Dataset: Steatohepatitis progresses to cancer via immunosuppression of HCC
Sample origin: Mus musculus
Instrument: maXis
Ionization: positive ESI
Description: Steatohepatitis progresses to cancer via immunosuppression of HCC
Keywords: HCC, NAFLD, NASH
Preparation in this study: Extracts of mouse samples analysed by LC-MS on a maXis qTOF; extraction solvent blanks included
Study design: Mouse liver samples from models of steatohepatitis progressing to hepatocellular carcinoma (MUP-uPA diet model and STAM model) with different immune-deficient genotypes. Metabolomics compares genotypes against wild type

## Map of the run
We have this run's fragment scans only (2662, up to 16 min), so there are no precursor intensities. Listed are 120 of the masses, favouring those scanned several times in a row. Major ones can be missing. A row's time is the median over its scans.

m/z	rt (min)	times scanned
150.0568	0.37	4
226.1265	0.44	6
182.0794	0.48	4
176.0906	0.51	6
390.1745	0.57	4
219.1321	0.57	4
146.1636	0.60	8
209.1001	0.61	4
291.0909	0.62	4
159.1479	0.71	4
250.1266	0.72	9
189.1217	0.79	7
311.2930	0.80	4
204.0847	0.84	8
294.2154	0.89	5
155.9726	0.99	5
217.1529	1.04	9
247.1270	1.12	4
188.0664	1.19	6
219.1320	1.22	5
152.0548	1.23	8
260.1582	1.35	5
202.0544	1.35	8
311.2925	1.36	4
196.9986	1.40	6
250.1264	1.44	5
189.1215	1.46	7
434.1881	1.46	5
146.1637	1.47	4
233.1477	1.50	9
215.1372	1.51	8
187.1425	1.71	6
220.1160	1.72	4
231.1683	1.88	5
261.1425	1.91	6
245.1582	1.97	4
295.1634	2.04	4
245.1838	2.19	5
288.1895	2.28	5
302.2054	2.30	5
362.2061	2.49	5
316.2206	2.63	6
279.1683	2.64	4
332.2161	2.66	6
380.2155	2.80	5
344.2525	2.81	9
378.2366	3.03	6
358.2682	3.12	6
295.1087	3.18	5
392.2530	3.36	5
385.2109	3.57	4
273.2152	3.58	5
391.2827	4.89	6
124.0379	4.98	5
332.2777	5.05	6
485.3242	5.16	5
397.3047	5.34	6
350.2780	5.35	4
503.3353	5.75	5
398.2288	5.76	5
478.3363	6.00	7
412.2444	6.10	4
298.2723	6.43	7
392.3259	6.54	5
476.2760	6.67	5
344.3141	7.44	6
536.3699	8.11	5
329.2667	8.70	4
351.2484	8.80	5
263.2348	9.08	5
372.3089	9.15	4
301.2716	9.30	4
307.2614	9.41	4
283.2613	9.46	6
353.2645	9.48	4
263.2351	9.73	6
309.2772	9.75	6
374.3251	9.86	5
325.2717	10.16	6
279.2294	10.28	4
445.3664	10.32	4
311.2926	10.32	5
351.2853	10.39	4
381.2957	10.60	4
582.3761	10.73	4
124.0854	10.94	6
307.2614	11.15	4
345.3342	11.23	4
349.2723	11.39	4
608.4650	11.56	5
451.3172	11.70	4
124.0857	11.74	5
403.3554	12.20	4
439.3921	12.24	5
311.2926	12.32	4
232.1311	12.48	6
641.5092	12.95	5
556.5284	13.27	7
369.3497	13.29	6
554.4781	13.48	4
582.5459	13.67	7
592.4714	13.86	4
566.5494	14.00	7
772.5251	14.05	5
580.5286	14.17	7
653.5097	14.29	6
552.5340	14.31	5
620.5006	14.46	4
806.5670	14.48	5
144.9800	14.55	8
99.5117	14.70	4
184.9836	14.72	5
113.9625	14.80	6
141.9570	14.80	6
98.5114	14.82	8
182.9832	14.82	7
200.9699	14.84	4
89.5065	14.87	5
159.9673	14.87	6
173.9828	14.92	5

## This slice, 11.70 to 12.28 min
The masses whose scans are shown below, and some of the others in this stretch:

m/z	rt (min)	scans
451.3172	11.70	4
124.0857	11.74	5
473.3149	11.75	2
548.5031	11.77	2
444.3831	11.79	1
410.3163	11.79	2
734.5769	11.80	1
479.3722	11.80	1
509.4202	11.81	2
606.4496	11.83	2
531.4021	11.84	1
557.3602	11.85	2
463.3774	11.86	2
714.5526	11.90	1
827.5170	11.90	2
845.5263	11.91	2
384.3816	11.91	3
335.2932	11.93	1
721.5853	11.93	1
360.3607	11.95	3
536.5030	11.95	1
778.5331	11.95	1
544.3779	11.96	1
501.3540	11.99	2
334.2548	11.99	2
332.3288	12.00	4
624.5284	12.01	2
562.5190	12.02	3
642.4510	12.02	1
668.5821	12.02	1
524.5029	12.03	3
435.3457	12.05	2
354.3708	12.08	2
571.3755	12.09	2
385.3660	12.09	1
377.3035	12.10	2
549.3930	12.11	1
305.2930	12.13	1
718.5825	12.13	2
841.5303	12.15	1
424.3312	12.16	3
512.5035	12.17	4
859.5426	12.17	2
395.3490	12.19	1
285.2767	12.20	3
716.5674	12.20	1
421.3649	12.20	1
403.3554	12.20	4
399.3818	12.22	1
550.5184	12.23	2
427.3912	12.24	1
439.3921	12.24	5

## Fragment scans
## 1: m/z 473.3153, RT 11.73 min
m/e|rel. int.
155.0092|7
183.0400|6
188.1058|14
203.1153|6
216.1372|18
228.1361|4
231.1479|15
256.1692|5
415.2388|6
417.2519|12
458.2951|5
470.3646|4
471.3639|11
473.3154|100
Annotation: Composition C29H46O3P+; not identified further. A better scan would help confirm this.

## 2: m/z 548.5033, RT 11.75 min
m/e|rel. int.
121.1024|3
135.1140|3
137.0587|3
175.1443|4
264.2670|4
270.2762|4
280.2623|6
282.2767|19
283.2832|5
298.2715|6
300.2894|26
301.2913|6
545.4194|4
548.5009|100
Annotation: Tentative formulas, best first: C35H66NO3+ 0.48.

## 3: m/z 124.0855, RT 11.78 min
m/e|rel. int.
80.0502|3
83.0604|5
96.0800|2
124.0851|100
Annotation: Composition C6H10N3+; not identified further.
Peaks: m/z 124.0851 precursor; m/z 83.0604 C4H7N2+ (C2H3N lost); m/z 80.0502 C5H6N+ (CH4N2 lost)

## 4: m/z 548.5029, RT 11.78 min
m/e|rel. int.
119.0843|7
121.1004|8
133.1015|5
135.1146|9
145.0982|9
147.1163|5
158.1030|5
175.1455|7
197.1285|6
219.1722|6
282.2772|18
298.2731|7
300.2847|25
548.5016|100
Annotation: Tentative formulas, best first: C35H66NO3+ 0.68. If right, neutral C35H65NO3, [M+H]+. Assuming C35H66NO3+: peaks explained: 300.2847 C18H38NO2+, 298.2731 C18H36NO2+, 282.2772 C18H36NO+, 219.1722 C15H23O+, 175.1455 C13H19+, 147.1163 C11H15+, 145.0982 C11H13+, 135.1146 C10H15+, 133.1015 C10H13+, 121.1004 C9H13+, 119.0843 C9H11+.

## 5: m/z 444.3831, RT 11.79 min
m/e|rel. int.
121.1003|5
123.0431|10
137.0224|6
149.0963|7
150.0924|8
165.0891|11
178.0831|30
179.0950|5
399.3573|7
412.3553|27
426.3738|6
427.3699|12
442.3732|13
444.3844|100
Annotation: Mass differences fit H2O to 426.3738, CH4O to 412.3553, CH3NO to 399.3573.

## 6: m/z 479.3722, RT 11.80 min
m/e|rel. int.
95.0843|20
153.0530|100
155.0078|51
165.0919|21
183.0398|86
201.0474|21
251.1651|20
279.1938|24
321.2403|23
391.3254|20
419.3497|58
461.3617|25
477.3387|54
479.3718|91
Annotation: Tentative composition C29H51O5+. A better scan would help confirm this.
Peaks: m/z 479.3718 precursor; m/z 461.3617 C29H49O4+ (H2O lost); m/z 419.3497 C27H47O3+ (C2H4O2 lost); m/z 321.2403 C20H33O3+ (C9H18O2 lost); m/z 279.1938 C17H27O3+; m/z 153.0530 C8H9O3+; m/z 95.0843 C7H11+

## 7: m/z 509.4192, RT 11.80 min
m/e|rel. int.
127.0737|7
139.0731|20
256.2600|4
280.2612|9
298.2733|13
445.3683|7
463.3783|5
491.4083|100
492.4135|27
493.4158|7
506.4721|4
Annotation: Ion C31H57O5+, likely [M+H]+ of C31H56O5; structure open.
Peaks: m/z 491.4083 C31H55O4+ (H2O lost); m/z 463.3783 C29H51O4+ (C2H6O lost); m/z 445.3683 C29H49O3+; m/z 139.0731 C8H11O2+; m/z 127.0737 C7H11O2+

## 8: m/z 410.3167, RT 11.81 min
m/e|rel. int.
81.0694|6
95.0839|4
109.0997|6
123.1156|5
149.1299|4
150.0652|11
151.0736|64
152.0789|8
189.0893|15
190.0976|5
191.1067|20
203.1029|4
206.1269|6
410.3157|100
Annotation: Level 4: C28H42O2+.
Peaks: m/z 410.3157 precursor; m/z 203.1029 C13H15O2+; m/z 191.1067 C12H15O2+; m/z 189.0893 C12H13O2+; m/z 151.0736 C9H11O2+; m/z 149.1299 C11H17+; m/z 123.1156 C9H15+; m/z 109.0997 C8H13+; m/z 95.0839 C7H11+; m/z 81.0694 C6H9+

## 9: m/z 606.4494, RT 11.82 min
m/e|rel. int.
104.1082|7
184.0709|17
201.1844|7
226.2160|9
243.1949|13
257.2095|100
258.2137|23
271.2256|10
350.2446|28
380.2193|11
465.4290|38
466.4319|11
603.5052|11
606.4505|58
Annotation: Composition C32H65NO7P+; not identified further. Likely class: Glycerophospholipids.
Peaks: m/z 606.4505 precursor; m/z 465.4290 C30H57O3+ (C2H8NO4P lost); m/z 380.2193 C17H35NO6P+; m/z 350.2446 C17H37NO4P+; m/z 271.2256 C16H31O3+; m/z 257.2095 C15H29O3+; m/z 243.1949 C14H27O3+; m/z 226.2160 C14H28NO+; m/z 201.1844 C12H25O2+; m/z 184.0709 C5H15NO4P+

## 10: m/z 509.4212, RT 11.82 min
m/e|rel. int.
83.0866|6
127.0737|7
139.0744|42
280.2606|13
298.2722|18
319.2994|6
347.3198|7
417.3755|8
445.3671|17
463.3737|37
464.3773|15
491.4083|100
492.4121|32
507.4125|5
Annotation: Ion C31H57O5+, likely [M+H]+ of C31H56O5; structure open. A better scan would help confirm this.
Peaks: m/z 491.4083 C31H55O4+ (H2O lost); m/z 463.3737 C29H51O4+ (C2H6O lost); m/z 445.3671 C29H49O3+; m/z 319.2994 C22H39O+ (C9H18O4 lost); m/z 139.0744 C8H11O2+; m/z 127.0737 C7H11O2+; m/z 83.0866 C6H11+

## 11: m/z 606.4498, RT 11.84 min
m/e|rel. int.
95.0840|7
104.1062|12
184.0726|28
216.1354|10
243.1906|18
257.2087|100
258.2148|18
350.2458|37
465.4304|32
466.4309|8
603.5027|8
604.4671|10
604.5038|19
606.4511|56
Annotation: Composition C32H65NO7P+; not identified further. Likely class: Glycerophospholipids.
Peaks: m/z 606.4511 precursor; m/z 465.4304 C30H57O3+ (C2H8NO4P lost); m/z 350.2458 C17H37NO4P+; m/z 257.2087 C15H29O3+; m/z 216.1354 C14H18NO+; m/z 104.1062 C5H14NO+; m/z 95.0840 C7H11+

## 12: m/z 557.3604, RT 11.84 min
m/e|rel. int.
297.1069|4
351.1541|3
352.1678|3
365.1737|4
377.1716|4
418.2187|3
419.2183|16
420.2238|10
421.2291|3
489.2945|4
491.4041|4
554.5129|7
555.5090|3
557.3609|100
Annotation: Mass differences fit C5H8 to 489.2945.

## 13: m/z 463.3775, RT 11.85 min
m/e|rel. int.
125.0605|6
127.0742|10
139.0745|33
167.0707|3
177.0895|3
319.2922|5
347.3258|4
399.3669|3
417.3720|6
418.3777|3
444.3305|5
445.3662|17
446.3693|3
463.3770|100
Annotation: Composition C29H51O4+; not identified further.
Peaks: m/z 445.3662 C29H49O3+ (H2O lost); m/z 417.3720 C28H49O2+ (CH2O2 lost); m/z 347.3258 C24H43O+ (C5H8O3 lost); m/z 177.0895 C11H13O2+; m/z 167.0707 C9H11O3+; m/z 139.0745 C8H11O2+; m/z 127.0742 C7H11O2+

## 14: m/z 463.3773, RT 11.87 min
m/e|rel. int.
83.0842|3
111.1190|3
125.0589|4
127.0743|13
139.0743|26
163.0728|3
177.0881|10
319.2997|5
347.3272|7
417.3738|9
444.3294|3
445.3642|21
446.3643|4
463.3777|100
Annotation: Tentative composition C29H51O4+.
Peaks: m/z 463.3777 precursor; m/z 445.3642 C29H49O3+ (H2O lost); m/z 417.3738 C28H49O2+ (CH2O2 lost); m/z 347.3272 C24H43O+ (C5H8O3 lost); m/z 319.2997 C22H39O+ (C7H12O3 lost); m/z 177.0881 C11H13O2+; m/z 163.0728 C10H11O2+; m/z 139.0743 C8H11O2+; m/z 127.0743 C7H11O2+; m/z 125.0589 C7H9O2+; m/z 83.0842 C6H11+

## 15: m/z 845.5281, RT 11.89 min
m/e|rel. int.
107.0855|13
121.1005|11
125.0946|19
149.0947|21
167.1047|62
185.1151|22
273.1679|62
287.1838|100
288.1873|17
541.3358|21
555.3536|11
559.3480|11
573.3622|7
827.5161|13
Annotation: Mass differences fit H2O to 827.5161. Low-mass fragments fit 121.1005 C9H13+, 107.0855 C8H11+.

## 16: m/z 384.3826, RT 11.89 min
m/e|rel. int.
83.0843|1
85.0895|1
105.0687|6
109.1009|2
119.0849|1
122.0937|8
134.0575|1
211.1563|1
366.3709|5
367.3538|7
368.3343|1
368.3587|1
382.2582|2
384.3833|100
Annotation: Tentative composition C24H50NO2+.
Candidates for C24H49NO2 [M+H]+, with the chance of each: NAE 22:0, CCCCCCCCCCCCCCCCCCCCCC(=O)NCCO (0.17); something else (0.83)
Peaks: m/z 384.3833 precursor; m/z 367.3538 C24H47O2+ (NH3 lost); m/z 366.3709 C24H48NO+ (H2O lost); m/z 122.0937 C8H12N+; m/z 119.0849 C9H11+; m/z 109.1009 C8H13+; m/z 105.0687 C8H9+; m/z 83.0843 C6H11+

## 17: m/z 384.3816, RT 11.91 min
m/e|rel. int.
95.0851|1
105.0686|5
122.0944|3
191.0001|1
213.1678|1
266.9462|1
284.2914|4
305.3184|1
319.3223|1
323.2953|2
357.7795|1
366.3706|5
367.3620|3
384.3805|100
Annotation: Tentative composition C24H50NO2+.

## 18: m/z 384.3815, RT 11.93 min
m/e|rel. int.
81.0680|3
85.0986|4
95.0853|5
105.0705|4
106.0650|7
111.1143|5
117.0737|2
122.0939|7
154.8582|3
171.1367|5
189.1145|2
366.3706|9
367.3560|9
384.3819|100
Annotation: Composition C24H50NO2+; not identified further.
Candidates for C24H49NO2 [M+H]+, with the chance of each: NAE 22:0, CCCCCCCCCCCCCCCCCCCCCC(=O)NCCO (0.21); something else (0.79)
Peaks: m/z 384.3819 precursor; m/z 367.3560 C24H47O2+ (NH3 lost); m/z 366.3706 C24H48NO+ (H2O lost); m/z 171.1367 C10H19O2+; m/z 122.0939 C8H12N+; m/z 111.1143 C8H15+; m/z 105.0705 C8H9+; m/z 95.0853 C7H11+; m/z 81.0680 C6H9+

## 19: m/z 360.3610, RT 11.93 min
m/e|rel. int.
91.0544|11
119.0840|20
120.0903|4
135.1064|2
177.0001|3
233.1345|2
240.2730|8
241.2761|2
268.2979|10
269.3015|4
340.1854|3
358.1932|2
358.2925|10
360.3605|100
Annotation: Composition C25H46N+; not identified further. Likely class: Benzene and substituted derivatives.
Peaks: m/z 360.3605 precursor; m/z 268.2979 C18H38N+ (C7H8 lost); m/z 119.0840 C9H11+; m/z 91.0544 C7H7+

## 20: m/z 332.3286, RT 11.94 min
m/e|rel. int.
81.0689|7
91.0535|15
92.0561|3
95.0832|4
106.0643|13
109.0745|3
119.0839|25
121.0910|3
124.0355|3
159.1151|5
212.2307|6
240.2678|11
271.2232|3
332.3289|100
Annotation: Tentative composition C23H42N+. A better scan would help confirm this.
Peaks: m/z 332.3289 precursor; m/z 240.2678 C16H34N+ (C7H8 lost); m/z 159.1151 C12H15+; m/z 119.0839 C9H11+; m/z 106.0643 C7H8N+; m/z 95.0832 C7H11+; m/z 91.0535 C7H7+; m/z 81.0689 C6H9+

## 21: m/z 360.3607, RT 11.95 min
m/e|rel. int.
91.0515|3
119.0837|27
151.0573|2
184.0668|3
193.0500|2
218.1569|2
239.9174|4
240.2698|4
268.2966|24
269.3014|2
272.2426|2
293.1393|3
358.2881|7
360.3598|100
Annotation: Composition C25H46N+; not identified further. Likely class: Benzene and substituted derivatives.
Peaks: m/z 360.3598 precursor; m/z 268.2966 C18H38N+ (C7H8 lost); m/z 119.0837 C9H11+

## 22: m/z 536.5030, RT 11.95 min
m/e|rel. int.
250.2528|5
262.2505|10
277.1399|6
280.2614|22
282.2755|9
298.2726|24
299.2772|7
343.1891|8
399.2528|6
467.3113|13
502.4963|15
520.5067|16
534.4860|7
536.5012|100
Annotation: Tentative formulas, best first: C34H66NO3+ 0.77. If right, neutral C34H65NO3, [M+H]+. Assuming C34H66NO3+: fragment formulas: 298.2726 C18H36NO2+, 282.2755 C18H36NO+, 280.2614 C18H34NO+, 262.2505 C18H32N+, 250.2528 C17H32N+.

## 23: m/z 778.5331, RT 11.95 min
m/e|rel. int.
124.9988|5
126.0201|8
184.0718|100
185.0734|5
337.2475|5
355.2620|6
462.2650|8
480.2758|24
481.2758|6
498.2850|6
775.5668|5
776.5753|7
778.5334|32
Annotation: [M+H]+ of PC 36:6, C44H76NO8P (rule-based lipid annotation). Sum composition; the individual chains are not resolved.
Peaks: m/z 778.5334 precursor; m/z 355.2620 C24H35O2+; m/z 184.0718 C5H15NO4P+; m/z 124.9988 C2H6O4P+

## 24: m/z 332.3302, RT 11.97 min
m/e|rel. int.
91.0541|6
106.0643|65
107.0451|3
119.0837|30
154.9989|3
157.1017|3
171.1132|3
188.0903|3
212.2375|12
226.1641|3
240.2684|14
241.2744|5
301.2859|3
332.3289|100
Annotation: Tentative composition C23H42N+.
Peaks: m/z 332.3289 precursor; m/z 301.2859 C22H37+ (CH5N lost); m/z 240.2684 C16H34N+ (C7H8 lost); m/z 212.2375 C14H30N+ (C9H12 lost); m/z 119.0837 C9H11+; m/z 106.0643 C7H8N+; m/z 91.0541 C7H7+

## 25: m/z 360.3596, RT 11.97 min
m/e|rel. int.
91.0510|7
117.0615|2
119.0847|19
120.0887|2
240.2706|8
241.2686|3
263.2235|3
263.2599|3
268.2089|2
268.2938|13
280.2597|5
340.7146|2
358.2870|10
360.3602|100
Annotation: Tentative composition C25H46N+.

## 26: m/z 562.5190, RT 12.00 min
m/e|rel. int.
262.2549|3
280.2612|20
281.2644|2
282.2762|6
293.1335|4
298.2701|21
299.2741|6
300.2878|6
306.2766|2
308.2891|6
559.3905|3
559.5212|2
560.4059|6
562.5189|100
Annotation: A weak lead: Cer 36:3;O2, C36H67NO3, [M+H]+.
Peaks: m/z 562.5189 precursor; m/z 308.2891 C20H38NO+; m/z 306.2766 C20H36NO+; m/z 300.2878 C18H38NO2+; m/z 298.2701 C18H36NO2+; m/z 282.2762 C18H36NO+; m/z 280.2612 C18H34NO+

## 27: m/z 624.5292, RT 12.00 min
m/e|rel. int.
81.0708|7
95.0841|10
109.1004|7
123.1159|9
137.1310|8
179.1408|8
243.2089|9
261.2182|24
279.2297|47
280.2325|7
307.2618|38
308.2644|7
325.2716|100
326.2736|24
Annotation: Low-mass fragments fit 81.0708 C6H9+.

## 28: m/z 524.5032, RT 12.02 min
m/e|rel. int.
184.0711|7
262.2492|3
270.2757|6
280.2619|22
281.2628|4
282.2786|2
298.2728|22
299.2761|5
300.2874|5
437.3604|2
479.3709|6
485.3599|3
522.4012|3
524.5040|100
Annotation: Unknown.

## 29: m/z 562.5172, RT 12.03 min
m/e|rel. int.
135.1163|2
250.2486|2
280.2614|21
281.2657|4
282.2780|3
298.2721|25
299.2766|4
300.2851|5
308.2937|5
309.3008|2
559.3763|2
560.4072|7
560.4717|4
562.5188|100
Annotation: Probably Cer 36:3;O2, C36H67NO3, as [M+H]+.
Peaks: m/z 562.5188 precursor; m/z 308.2937 C20H38NO+; m/z 300.2851 C18H38NO2+; m/z 298.2721 C18H36NO2+; m/z 282.2780 C18H36NO+; m/z 280.2614 C18H34NO+; m/z 250.2486 C17H32N+; m/z 135.1163 C10H15+

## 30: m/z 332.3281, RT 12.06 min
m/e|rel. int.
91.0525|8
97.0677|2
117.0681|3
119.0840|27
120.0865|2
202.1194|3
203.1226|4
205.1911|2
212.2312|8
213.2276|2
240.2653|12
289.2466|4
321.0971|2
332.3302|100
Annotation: Tentative composition C23H42N+. A better scan would help confirm this.
Peaks: m/z 332.3302 precursor; m/z 240.2653 C16H34N+ (C7H8 lost); m/z 205.1911 C15H25+ (C8H17N lost); m/z 119.0840 C9H11+; m/z 117.0681 C9H9+; m/z 91.0525 C7H7+

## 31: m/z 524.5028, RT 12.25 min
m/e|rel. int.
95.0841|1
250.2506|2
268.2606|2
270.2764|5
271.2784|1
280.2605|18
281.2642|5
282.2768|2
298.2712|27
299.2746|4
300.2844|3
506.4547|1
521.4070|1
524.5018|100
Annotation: Tentative composition C33H66NO3+.
Peaks: m/z 524.5018 precursor; m/z 300.2844 C18H38NO2+; m/z 298.2712 C18H36NO2+; m/z 282.2768 C18H36NO+; m/z 280.2605 C18H34NO+; m/z 270.2764 C17H36NO+; m/z 268.2606 C17H34NO+; m/z 250.2506 C17H32N+; m/z 95.0841 C7H11+

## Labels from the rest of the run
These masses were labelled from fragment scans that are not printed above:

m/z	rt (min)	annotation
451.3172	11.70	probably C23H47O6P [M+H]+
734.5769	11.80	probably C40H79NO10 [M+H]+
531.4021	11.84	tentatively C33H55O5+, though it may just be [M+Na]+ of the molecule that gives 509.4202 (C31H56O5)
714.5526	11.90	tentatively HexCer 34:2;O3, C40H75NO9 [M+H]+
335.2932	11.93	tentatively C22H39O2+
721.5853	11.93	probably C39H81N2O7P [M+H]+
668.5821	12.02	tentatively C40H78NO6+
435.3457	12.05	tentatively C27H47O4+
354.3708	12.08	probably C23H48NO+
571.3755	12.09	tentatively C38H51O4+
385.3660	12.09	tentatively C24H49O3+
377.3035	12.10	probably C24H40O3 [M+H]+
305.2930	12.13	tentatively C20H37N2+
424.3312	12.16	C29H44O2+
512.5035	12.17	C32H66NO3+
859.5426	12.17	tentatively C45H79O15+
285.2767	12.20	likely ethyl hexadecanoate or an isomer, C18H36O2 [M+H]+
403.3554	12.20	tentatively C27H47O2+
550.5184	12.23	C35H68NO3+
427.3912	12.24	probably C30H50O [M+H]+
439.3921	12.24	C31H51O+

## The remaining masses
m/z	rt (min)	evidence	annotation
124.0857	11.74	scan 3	C6H10N3+
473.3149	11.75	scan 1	probably C29H46O3P+
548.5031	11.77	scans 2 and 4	no label
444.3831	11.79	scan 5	no label
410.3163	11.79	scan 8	C28H42O2+
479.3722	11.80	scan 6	tentatively C29H51O5+
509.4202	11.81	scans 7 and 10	probably C31H56O5 [M+H]+
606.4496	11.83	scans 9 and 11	C32H65NO7P+
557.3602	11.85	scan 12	no label
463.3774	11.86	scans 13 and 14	C29H51O4+
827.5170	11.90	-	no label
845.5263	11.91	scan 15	no label
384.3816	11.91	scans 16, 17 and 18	tentatively C24H50NO2+
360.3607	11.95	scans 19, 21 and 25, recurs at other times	C25H46N+ (perhaps background, or a peak's tail)
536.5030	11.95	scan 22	no label
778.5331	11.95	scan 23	PC 36:6, C44H76NO8P [M+H]+
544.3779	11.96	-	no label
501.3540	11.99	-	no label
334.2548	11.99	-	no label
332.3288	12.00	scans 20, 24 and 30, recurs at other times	tentatively C23H42N+ (perhaps background, or a peak's tail)
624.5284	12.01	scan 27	no label
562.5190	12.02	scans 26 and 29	likely Cer 36:3;O2, C36H67NO3 [M+H]+
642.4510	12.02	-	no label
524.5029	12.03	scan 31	tentatively C33H66NO3+
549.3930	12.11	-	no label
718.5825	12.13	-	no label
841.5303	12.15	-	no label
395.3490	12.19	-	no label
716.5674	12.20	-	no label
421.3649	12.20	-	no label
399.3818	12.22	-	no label